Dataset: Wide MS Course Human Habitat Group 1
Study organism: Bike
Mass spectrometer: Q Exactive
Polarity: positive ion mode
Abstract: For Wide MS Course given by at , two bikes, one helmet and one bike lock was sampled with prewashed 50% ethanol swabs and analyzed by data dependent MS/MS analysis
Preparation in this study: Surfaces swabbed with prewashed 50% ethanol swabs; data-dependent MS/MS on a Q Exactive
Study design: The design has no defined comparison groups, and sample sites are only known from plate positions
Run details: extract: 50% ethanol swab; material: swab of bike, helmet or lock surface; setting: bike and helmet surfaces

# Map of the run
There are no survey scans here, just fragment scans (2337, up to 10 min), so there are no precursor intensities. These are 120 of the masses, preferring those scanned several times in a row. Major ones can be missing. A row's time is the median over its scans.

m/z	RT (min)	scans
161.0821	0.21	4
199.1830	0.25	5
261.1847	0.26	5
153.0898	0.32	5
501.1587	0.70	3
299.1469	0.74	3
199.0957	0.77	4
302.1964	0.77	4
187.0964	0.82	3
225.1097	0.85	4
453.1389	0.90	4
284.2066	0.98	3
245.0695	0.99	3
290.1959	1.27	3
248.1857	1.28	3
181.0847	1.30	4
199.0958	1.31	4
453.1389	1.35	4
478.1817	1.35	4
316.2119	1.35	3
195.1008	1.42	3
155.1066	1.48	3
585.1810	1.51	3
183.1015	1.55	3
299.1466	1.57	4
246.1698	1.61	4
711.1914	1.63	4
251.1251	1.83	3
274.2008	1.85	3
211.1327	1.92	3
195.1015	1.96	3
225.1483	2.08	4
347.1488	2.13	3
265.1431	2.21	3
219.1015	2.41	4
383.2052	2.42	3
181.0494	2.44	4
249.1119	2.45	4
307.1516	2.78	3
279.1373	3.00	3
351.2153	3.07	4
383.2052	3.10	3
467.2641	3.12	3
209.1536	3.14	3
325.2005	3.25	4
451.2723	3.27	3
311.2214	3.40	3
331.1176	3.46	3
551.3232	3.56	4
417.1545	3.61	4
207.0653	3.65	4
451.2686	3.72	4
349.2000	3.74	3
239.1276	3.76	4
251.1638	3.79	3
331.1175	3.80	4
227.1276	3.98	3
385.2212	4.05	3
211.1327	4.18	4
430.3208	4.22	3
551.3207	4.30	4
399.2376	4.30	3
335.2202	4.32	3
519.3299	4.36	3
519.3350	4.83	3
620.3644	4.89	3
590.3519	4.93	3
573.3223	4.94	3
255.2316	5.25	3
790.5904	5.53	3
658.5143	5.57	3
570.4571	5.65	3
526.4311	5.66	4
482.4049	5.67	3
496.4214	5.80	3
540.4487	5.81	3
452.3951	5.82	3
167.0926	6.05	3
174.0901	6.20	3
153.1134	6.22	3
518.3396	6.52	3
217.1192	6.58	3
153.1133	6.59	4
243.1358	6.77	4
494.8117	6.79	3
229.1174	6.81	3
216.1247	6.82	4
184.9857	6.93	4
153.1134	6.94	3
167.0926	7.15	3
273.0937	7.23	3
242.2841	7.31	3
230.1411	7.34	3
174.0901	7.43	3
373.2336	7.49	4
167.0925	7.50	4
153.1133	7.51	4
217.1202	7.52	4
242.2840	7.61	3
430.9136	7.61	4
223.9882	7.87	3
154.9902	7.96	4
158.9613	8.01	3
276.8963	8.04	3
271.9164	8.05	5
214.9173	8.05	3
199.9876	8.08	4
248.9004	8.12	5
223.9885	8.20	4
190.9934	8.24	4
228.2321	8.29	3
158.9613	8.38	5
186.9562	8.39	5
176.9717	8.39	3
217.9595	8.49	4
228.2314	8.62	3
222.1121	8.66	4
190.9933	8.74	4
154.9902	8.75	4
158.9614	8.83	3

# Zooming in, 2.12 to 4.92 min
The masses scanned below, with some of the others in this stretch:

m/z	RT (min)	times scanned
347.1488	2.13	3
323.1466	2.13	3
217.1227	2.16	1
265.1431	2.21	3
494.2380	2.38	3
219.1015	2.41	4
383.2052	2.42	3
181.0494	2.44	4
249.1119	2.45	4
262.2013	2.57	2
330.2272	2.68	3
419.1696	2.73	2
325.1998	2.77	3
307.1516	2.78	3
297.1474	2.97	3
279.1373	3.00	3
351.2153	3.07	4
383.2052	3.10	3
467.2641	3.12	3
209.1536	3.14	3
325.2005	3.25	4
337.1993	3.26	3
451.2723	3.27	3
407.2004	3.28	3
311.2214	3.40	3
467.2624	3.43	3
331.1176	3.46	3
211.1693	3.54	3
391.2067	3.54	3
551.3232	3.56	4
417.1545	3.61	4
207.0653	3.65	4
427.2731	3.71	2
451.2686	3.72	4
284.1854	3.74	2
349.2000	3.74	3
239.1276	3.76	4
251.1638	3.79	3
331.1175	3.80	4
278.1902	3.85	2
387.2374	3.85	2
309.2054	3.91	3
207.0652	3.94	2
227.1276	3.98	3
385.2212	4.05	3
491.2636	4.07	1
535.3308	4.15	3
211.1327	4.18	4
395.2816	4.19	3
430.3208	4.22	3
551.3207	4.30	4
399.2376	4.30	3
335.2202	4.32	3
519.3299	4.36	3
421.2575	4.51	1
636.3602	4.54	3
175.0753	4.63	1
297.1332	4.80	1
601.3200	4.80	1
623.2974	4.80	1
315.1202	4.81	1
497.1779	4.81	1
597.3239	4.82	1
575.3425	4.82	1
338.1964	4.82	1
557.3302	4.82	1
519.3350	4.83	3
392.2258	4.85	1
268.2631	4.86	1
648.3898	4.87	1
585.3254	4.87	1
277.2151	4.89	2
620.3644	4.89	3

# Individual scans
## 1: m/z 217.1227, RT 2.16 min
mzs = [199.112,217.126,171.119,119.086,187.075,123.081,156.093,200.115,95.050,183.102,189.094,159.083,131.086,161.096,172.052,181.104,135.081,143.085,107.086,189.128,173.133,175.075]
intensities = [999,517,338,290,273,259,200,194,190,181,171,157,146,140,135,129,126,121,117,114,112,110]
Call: Precursor loses H2O to 199.112, CO to 189.128, C3H6 to 175.075, CO2 to 173.133. By mass alone: 173.133 C13H17+, 143.085 C11H11+, 131.086 C10H11+, 119.086 C9H11+, 107.086 C8H11+, 95.050 C6H7O+.

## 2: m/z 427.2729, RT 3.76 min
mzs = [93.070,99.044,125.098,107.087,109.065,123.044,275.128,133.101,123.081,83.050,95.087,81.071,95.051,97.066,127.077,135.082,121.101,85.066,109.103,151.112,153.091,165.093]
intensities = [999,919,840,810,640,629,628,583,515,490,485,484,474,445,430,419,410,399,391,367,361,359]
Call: By mass alone: 151.112 C10H15O+, 133.101 C10H13+, 123.044 C7H7O2+, 109.065 C7H9O+, 99.044 C5H7O2+, 93.070 C7H9+, 83.050 C5H7O+.

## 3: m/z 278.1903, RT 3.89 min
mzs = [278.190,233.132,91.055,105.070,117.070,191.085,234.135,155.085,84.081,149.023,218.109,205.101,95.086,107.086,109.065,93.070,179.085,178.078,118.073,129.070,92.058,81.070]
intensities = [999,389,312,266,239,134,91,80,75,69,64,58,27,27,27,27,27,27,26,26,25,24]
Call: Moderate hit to Amitriptyline, c1cccc2c1CCc1ccccc1C2=CCCN(C)C; C20H23N as [M+H]+. The formula is firmer than the structure. Class: Benzenoids > Dibenzocycloheptenes.
Fragment ions:
- 84.081 C5H10N+
- 91.055 C7H7+
- 105.070 C8H9+
- 117.070 C9H9+
- 129.070 C10H9+
- 155.085 C12H11+
- 179.085 C14H11+
- 191.085 C15H11+
- 205.101 C16H13+
- 218.109 C17H14+•
- 233.132 C18H17+
- 278.190 precursor

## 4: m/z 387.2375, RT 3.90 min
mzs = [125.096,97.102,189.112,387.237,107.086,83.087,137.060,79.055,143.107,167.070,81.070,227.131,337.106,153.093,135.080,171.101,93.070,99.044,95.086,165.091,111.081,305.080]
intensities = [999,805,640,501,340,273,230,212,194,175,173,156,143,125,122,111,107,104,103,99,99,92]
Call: Ion formula C20H35O7+; adduct and structure open.
Fragment ions:
- 79.055 C6H7+
- 81.070 C6H9+
- 93.070 C7H9+
- 95.086 C7H11+
- 97.102 C7H13+
- 99.044 C5H7O2+
- 107.086 C8H11+
- 111.081 C7H11O+
- 137.060 C8H9O2+
- 143.107 C8H15O2+
- 165.091 C10H13O2+
- 167.070 C9H11O3+
- 171.101 C9H15O3+
- 189.112 C9H17O4+
- 387.237 precursor

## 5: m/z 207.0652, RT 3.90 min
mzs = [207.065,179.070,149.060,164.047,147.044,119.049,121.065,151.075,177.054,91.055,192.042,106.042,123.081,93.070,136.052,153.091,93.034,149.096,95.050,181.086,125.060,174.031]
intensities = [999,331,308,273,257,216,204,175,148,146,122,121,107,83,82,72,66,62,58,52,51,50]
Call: Ion formula C11H11O4+; adduct and structure open.
Fragment ions:
- 91.055 C7H7+
- 93.034 C6H5O+
- 93.070 C7H9+
- 95.050 C6H7O+
- 106.042 C7H6O+•
- 119.049 C8H7O+
- 121.065 C8H9O+
- 125.060 C7H9O2+
- 136.052 C8H8O2+•
- 147.044 C9H7O2+
- 149.060 C9H9O2+
- 151.075 C9H11O2+
- 164.047 C9H8O3+•
- 174.031 C10H6O3+•
- 177.054 C10H9O3+
- 179.070 C10H11O3+
- 192.042 C10H8O4+•
- 207.065 precursor

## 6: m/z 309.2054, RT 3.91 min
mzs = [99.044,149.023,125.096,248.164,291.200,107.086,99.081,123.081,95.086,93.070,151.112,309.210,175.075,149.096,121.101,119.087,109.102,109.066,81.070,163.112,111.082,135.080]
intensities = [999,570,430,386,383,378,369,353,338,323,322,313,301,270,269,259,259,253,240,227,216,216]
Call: Ion formula C18H29O4+; adduct and structure open.
Fragment ions:
- 81.070 C6H9+
- 93.070 C7H9+
- 95.086 C7H11+
- 99.044 C5H7O2+
- 99.081 C6H11O+
- 107.086 C8H11+
- 109.102 C8H13+
- 149.023 C8H5O3+
- 149.096 C10H13O+
- 151.112 C10H15O+
- 163.112 C11H15O+
- 309.210 precursor

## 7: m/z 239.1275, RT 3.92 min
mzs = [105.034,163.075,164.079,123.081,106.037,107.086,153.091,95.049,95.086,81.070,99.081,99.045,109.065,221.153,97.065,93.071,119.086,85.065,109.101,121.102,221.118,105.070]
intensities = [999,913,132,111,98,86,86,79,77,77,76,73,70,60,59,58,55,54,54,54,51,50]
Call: Likely formula C13H18O4 ([M+H]+, ion C13H19O4+). Class: Benzene and substituted derivatives.
Fragment ions:
- 81.070 C6H9+
- 85.065 C5H9O+
- 95.049 C6H7O+
- 95.086 C7H11+
- 97.065 C6H9O+
- 99.045 C5H7O2+
- 99.081 C6H11O+
- 105.034 C7H5O+
- 105.070 C8H9+
- 107.086 C8H11+
- 109.065 C7H9O+
- 109.101 C8H13+
- 119.086 C9H11+
- 153.091 C9H13O2+
- 163.075 C10H11O2+
- 221.118 C13H17O3+

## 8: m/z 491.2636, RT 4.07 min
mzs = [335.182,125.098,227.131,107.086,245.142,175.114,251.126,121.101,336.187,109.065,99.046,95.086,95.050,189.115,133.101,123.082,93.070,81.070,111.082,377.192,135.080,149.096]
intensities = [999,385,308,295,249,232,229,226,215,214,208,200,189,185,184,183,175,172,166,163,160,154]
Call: By mass alone: 149.096 C10H13O+, 133.101 C10H13+, 109.065 C7H9O+, 107.086 C8H11+, 95.086 C7H11+, 95.050 C6H7O+, 93.070 C7H9+, 81.070 C6H9+.

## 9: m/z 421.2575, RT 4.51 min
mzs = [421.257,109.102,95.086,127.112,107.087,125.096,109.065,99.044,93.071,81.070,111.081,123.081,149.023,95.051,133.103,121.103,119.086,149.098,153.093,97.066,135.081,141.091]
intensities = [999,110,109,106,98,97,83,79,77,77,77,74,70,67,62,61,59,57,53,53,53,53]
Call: Ion formula C24H37O6+; adduct and structure open.

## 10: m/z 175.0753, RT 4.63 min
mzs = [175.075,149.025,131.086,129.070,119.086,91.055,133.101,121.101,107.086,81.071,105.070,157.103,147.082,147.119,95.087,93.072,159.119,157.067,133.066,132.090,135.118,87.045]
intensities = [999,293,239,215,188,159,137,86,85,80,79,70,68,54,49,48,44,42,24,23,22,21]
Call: Ion formula C11H11O2+; adduct and structure open.

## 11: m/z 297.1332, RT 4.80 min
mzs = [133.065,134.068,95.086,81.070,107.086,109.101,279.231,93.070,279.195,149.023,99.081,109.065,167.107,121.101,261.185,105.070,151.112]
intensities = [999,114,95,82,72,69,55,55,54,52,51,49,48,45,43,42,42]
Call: Likely formula C15H20O6 ([M+H]+, ion C15H21O6+).
Fragment ions:
- 81.070 C6H9+
- 93.070 C7H9+
- 95.086 C7H11+
- 99.081 C6H11O+
- 105.070 C8H9+
- 107.086 C8H11+
- 109.065 C7H9O+
- 109.101 C8H13+
- 133.065 C9H9O+
- 149.023 C8H5O3+
- 151.112 C10H15O+
- 167.107 C10H15O2+

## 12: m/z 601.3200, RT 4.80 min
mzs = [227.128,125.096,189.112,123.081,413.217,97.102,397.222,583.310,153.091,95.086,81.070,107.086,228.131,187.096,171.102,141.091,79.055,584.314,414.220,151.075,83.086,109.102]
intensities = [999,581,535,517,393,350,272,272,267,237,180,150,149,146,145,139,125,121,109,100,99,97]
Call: Precursor loses H2O to 583.310. Candidate ion formulas, none certain: C30H49O12+, score 0.82. Top candidate: [M+H]+ of C30H48O12. Under C30H49O12+: fragments: 583.310 C30H47O11+, 413.217 C21H33O8+, 397.222 C21H33O7+, 227.128 C12H19O4+, 189.112 C9H17O4+, 187.096 C9H15O4+, 171.102 C9H15O3+, 153.091 C9H13O2+, 151.075 C9H11O2+, 141.091 C8H13O2+, 109.102 C8H13+, 107.086 C8H11+, 97.102 C7H13+, 95.086 C7H11+, 83.086 C6H11+, 81.070 C6H9+, 79.055 C6H7+.

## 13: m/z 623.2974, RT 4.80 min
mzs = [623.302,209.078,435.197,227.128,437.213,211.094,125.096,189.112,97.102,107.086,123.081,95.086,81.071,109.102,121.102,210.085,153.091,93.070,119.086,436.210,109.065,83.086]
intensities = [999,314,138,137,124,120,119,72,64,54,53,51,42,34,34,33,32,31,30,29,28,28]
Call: By mass alone: 119.086 C9H11+, 109.102 C8H13+, 109.065 C7H9O+, 107.086 C8H11+, 97.102 C7H13+, 95.086 C7H11+, 93.070 C7H9+, 83.086 C6H11+, 81.071 C6H9+. Candidate ion formulas, none certain: C37H44NaO7+, score 0.12.

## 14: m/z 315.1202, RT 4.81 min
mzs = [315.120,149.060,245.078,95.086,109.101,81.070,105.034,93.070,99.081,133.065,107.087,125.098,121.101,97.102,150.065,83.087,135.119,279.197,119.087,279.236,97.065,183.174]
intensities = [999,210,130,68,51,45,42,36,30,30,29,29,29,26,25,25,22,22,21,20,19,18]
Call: Ion formula probably C16H20NaO5+.
Fragment ions:
- 81.070 C6H9+
- 93.070 C7H9+
- 95.086 C7H11+
- 97.065 C6H9O+
- 97.102 C7H13+
- 99.081 C6H11O+
- 105.034 C7H5O+
- 109.101 C8H13+
- 133.065 C9H9O+
- 149.060 C9H9O2+
- 245.078 C12H14NaO4+
- 315.120 precursor

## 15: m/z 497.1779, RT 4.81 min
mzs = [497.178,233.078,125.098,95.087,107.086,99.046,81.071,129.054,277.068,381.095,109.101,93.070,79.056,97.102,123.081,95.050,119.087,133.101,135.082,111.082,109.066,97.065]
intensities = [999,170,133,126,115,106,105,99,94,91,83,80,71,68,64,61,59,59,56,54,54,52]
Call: Likely formula C25H30O9 ([M+Na]+, ion C25H30NaO9+). Class: Benzene and substituted derivatives. This ion alone may not settle the call.
Fragment ions:
- 81.071 C6H9+
- 93.070 C7H9+
- 95.050 C6H7O+
- 97.065 C6H9O+
- 97.102 C7H13+
- 107.086 C8H11+
- 109.101 C8H13+
- 129.054 C6H9O3+
- 133.101 C10H13+
- 233.078 C11H14NaO4+
- 277.068 C12H14NaO6+
- 381.095 C19H18NaO7+
- 497.178 precursor

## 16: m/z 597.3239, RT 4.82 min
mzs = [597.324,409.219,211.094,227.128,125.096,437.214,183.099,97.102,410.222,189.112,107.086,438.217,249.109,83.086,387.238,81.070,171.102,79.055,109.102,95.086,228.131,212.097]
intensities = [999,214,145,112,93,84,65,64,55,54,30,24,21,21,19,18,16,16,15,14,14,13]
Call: Ion formula probably C29H50NaO11+.
Fragment ions:
- 79.055 C6H7+
- 81.070 C6H9+
- 83.086 C6H11+
- 95.086 C7H11+
- 97.102 C7H13+
- 107.086 C8H11+
- 109.102 C8H13+
- 171.102 C9H15O3+
- 183.099 C8H16NaO3+
- 189.112 C9H17O4+
- 211.094 C9H16NaO4+
- 227.128 C12H19O4+
- 249.109 C12H18NaO4+
- 387.238 C20H35O7+
- 409.219 C20H34NaO7+
- 437.214 C21H34NaO8+
- 597.324 precursor

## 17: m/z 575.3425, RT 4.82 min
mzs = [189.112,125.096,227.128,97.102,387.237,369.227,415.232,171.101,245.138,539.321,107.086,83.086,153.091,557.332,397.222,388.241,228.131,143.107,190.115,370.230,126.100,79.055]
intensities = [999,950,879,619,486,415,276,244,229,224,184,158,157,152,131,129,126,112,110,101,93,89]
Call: Ion formula probably C29H51O11+.
Fragment ions:
- 79.055 C6H7+
- 83.086 C6H11+
- 97.102 C7H13+
- 107.086 C8H11+
- 143.107 C8H15O2+
- 153.091 C9H13O2+
- 171.101 C9H15O3+
- 189.112 C9H17O4+
- 227.128 C12H19O4+
- 245.138 C12H21O5+
- 369.227 C20H33O6+
- 387.237 C20H35O7+
- 397.222 C21H33O7+
- 415.232 C21H35O8+
- 539.321 C29H47O9+
- 557.332 C29H49O10+

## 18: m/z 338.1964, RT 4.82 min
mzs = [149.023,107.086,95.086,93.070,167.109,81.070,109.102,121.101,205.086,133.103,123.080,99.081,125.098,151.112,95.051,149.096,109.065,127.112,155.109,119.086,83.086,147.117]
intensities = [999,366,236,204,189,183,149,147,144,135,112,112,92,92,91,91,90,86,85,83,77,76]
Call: Ion formula probably C18H28NO5+. The call may need more than this one scan.
Fragment ions:
- 81.070 C6H9+
- 83.086 C6H11+
- 93.070 C7H9+
- 95.086 C7H11+
- 99.081 C6H11O+
- 107.086 C8H11+
- 109.065 C7H9O+
- 109.102 C8H13+
- 119.086 C9H11+
- 127.112 C8H15O+
- 147.117 C11H15+
- 149.023 C8H5O3+
- 149.096 C10H13O+
- 151.112 C10H15O+
- 205.086 C12H13O3+

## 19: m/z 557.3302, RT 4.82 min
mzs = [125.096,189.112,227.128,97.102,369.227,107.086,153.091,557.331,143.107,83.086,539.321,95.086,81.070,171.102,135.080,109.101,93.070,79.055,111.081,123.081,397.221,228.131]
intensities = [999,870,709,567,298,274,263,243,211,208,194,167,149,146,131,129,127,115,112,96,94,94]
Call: Ion formula probably C29H49O10+. This ion alone may not settle the call.
Fragment ions:
- 79.055 C6H7+
- 81.070 C6H9+
- 83.086 C6H11+
- 93.070 C7H9+
- 95.086 C7H11+
- 97.102 C7H13+
- 107.086 C8H11+
- 109.101 C8H13+
- 111.081 C7H11O+
- 143.107 C8H15O2+
- 153.091 C9H13O2+
- 171.102 C9H15O3+
- 189.112 C9H17O4+
- 227.128 C12H19O4+
- 369.227 C20H33O6+
- 397.221 C21H33O7+
- 539.321 C29H47O9+
- 557.331 precursor

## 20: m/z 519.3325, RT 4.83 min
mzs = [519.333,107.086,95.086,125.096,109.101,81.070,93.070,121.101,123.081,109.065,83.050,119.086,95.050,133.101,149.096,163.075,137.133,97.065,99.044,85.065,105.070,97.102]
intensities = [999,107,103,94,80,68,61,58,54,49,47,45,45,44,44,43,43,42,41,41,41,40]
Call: Ion formula probably C30H47O7+. A better scan would help confirm this.
Fragment ions:
- 81.070 C6H9+
- 83.050 C5H7O+
- 85.065 C5H9O+
- 93.070 C7H9+
- 95.050 C6H7O+
- 95.086 C7H11+
- 97.065 C6H9O+
- 97.102 C7H13+
- 99.044 C5H7O2+
- 105.070 C8H9+
- 107.086 C8H11+
- 109.065 C7H9O+
- 109.101 C8H13+
- 119.086 C9H11+
- 133.101 C10H13+
- 137.133 C10H17+
- 149.096 C10H13O+
- 163.075 C10H11O2+
- 519.333 precursor
Ranked candidates for C30H46O7 [M+H]+:
- Cucurbitacin F, CC(C)(O)C=CC(=O)C(C)(O)C1C(O)CC2(C)C3CC=C4C(CC(O)C(O)C4(C)C)C3(C)C(=O)CC12C (0.22)
- Saponaceolide A, C=C1CCC(CCC2CCC3(OC2)OC2(O)CCC3(C)OC2(C)C)C(C)(C)C1CC=C1C(=O)OCC1O (0.04)
- none of these (0.74)

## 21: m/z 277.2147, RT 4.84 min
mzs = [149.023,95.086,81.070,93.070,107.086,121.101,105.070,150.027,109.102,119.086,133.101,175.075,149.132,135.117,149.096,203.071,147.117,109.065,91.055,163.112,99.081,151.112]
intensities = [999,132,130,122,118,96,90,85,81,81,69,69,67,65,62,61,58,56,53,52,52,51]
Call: Ion formula C18H29O2+; adduct and structure open. Some main peaks are unassigned, so the spectrum may be mixed.

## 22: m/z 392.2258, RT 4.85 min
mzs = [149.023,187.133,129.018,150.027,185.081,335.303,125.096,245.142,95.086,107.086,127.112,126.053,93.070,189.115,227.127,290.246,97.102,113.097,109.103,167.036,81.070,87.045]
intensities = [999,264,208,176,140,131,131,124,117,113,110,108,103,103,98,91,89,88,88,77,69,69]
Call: By mass alone: 127.112 C8H15O+, 113.097 C7H13O+, 107.086 C8H11+, 97.102 C7H13+, 95.086 C7H11+, 93.070 C7H9+, 87.045 C4H7O2+, 81.070 C6H9+.

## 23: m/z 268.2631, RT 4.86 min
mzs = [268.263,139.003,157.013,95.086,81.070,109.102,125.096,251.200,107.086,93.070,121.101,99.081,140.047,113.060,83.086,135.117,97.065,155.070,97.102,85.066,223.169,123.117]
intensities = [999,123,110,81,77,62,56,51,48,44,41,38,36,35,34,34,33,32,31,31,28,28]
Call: By mass alone: 123.117 C9H15+, 109.102 C8H13+, 99.081 C6H11O+, 97.102 C7H13+, 97.065 C6H9O+, 95.086 C7H11+, 83.086 C6H11+, 81.070 C6H9+.

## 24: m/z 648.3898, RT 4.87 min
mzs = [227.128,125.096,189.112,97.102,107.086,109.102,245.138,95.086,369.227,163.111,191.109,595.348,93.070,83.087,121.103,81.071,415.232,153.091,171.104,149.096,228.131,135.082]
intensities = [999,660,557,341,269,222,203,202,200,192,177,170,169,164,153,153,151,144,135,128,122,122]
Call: By mass alone: 149.096 C10H13O+, 109.102 C8H13+, 107.086 C8H11+, 97.102 C7H13+, 95.086 C7H11+, 93.070 C7H9+.

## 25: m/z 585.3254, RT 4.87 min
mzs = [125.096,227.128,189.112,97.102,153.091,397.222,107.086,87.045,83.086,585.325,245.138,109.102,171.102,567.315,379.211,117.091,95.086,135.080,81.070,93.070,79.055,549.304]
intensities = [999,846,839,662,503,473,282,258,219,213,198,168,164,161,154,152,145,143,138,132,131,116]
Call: Ion formula probably C30H49O11+. This ion alone may not settle the call.
Fragment ions:
- 79.055 C6H7+
- 81.070 C6H9+
- 83.086 C6H11+
- 87.045 C4H7O2+
- 93.070 C7H9+
- 95.086 C7H11+
- 97.102 C7H13+
- 107.086 C8H11+
- 109.102 C8H13+
- 117.091 C6H13O2+
- 153.091 C9H13O2+
- 171.102 C9H15O3+
- 189.112 C9H17O4+
- 227.128 C12H19O4+
- 245.138 C12H21O5+
- 379.211 C21H31O6+
- 397.222 C21H33O7+
- 549.304 C30H45O9+
- 567.315 C30H47O10+
- 585.325 precursor

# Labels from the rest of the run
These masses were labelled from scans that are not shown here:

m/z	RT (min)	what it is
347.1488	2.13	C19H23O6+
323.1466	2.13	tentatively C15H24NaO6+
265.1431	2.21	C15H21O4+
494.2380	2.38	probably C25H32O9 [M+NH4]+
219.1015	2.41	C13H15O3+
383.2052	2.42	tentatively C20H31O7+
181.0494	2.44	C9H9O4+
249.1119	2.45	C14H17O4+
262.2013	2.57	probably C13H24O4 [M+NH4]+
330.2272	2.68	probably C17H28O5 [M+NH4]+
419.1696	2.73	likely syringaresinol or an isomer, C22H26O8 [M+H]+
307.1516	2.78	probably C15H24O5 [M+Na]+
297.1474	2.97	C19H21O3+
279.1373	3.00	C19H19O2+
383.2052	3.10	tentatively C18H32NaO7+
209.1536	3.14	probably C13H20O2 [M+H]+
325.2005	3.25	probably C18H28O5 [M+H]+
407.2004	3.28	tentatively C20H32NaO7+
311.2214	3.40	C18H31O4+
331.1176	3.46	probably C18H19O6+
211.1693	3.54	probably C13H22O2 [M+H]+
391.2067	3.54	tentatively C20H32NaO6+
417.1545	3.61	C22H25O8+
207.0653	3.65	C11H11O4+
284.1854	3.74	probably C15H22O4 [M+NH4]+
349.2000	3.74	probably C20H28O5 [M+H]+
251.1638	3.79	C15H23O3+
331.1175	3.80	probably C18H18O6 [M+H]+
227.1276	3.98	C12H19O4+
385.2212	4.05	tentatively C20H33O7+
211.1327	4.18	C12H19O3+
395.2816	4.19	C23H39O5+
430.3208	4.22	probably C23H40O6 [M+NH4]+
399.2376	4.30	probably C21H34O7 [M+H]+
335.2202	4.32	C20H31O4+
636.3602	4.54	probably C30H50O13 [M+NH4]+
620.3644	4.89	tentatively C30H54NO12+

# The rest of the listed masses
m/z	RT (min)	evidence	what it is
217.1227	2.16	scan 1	unlabelled
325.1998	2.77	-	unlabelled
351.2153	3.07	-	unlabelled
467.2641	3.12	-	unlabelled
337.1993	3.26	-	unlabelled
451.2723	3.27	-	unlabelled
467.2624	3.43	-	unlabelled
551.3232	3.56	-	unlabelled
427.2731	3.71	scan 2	unlabelled
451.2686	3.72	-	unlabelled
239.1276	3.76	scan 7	probably C13H18O4 [M+H]+
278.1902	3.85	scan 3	tentatively Amitriptyline or an isomer, C20H23N [M+H]+
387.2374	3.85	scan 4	C20H35O7+
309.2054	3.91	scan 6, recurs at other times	C18H29O4+ (perhaps background, or a peak's tail)
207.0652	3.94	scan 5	C11H11O4+
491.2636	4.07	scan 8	unlabelled
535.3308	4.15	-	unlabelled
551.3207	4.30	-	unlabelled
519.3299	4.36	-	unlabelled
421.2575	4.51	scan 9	probably C24H37O6+
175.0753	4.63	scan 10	probably C11H11O2+
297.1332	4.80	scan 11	probably C15H20O6 [M+H]+
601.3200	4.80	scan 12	unlabelled
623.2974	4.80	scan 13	unlabelled
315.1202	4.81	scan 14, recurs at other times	tentatively C16H20NaO5+ (perhaps background, or a peak's tail)
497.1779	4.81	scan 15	probably C25H30O9 [M+Na]+
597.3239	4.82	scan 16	tentatively C29H50NaO11+
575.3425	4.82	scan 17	tentatively C29H51O11+
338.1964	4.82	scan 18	tentatively C18H28NO5+
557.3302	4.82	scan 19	tentatively C29H49O10+
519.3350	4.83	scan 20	tentatively C30H47O7+
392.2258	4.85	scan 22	unlabelled
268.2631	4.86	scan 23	unlabelled
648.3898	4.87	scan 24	unlabelled
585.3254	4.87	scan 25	tentatively C30H49O11+
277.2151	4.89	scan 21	probably C18H29O2+ (the spectrum may be mixed)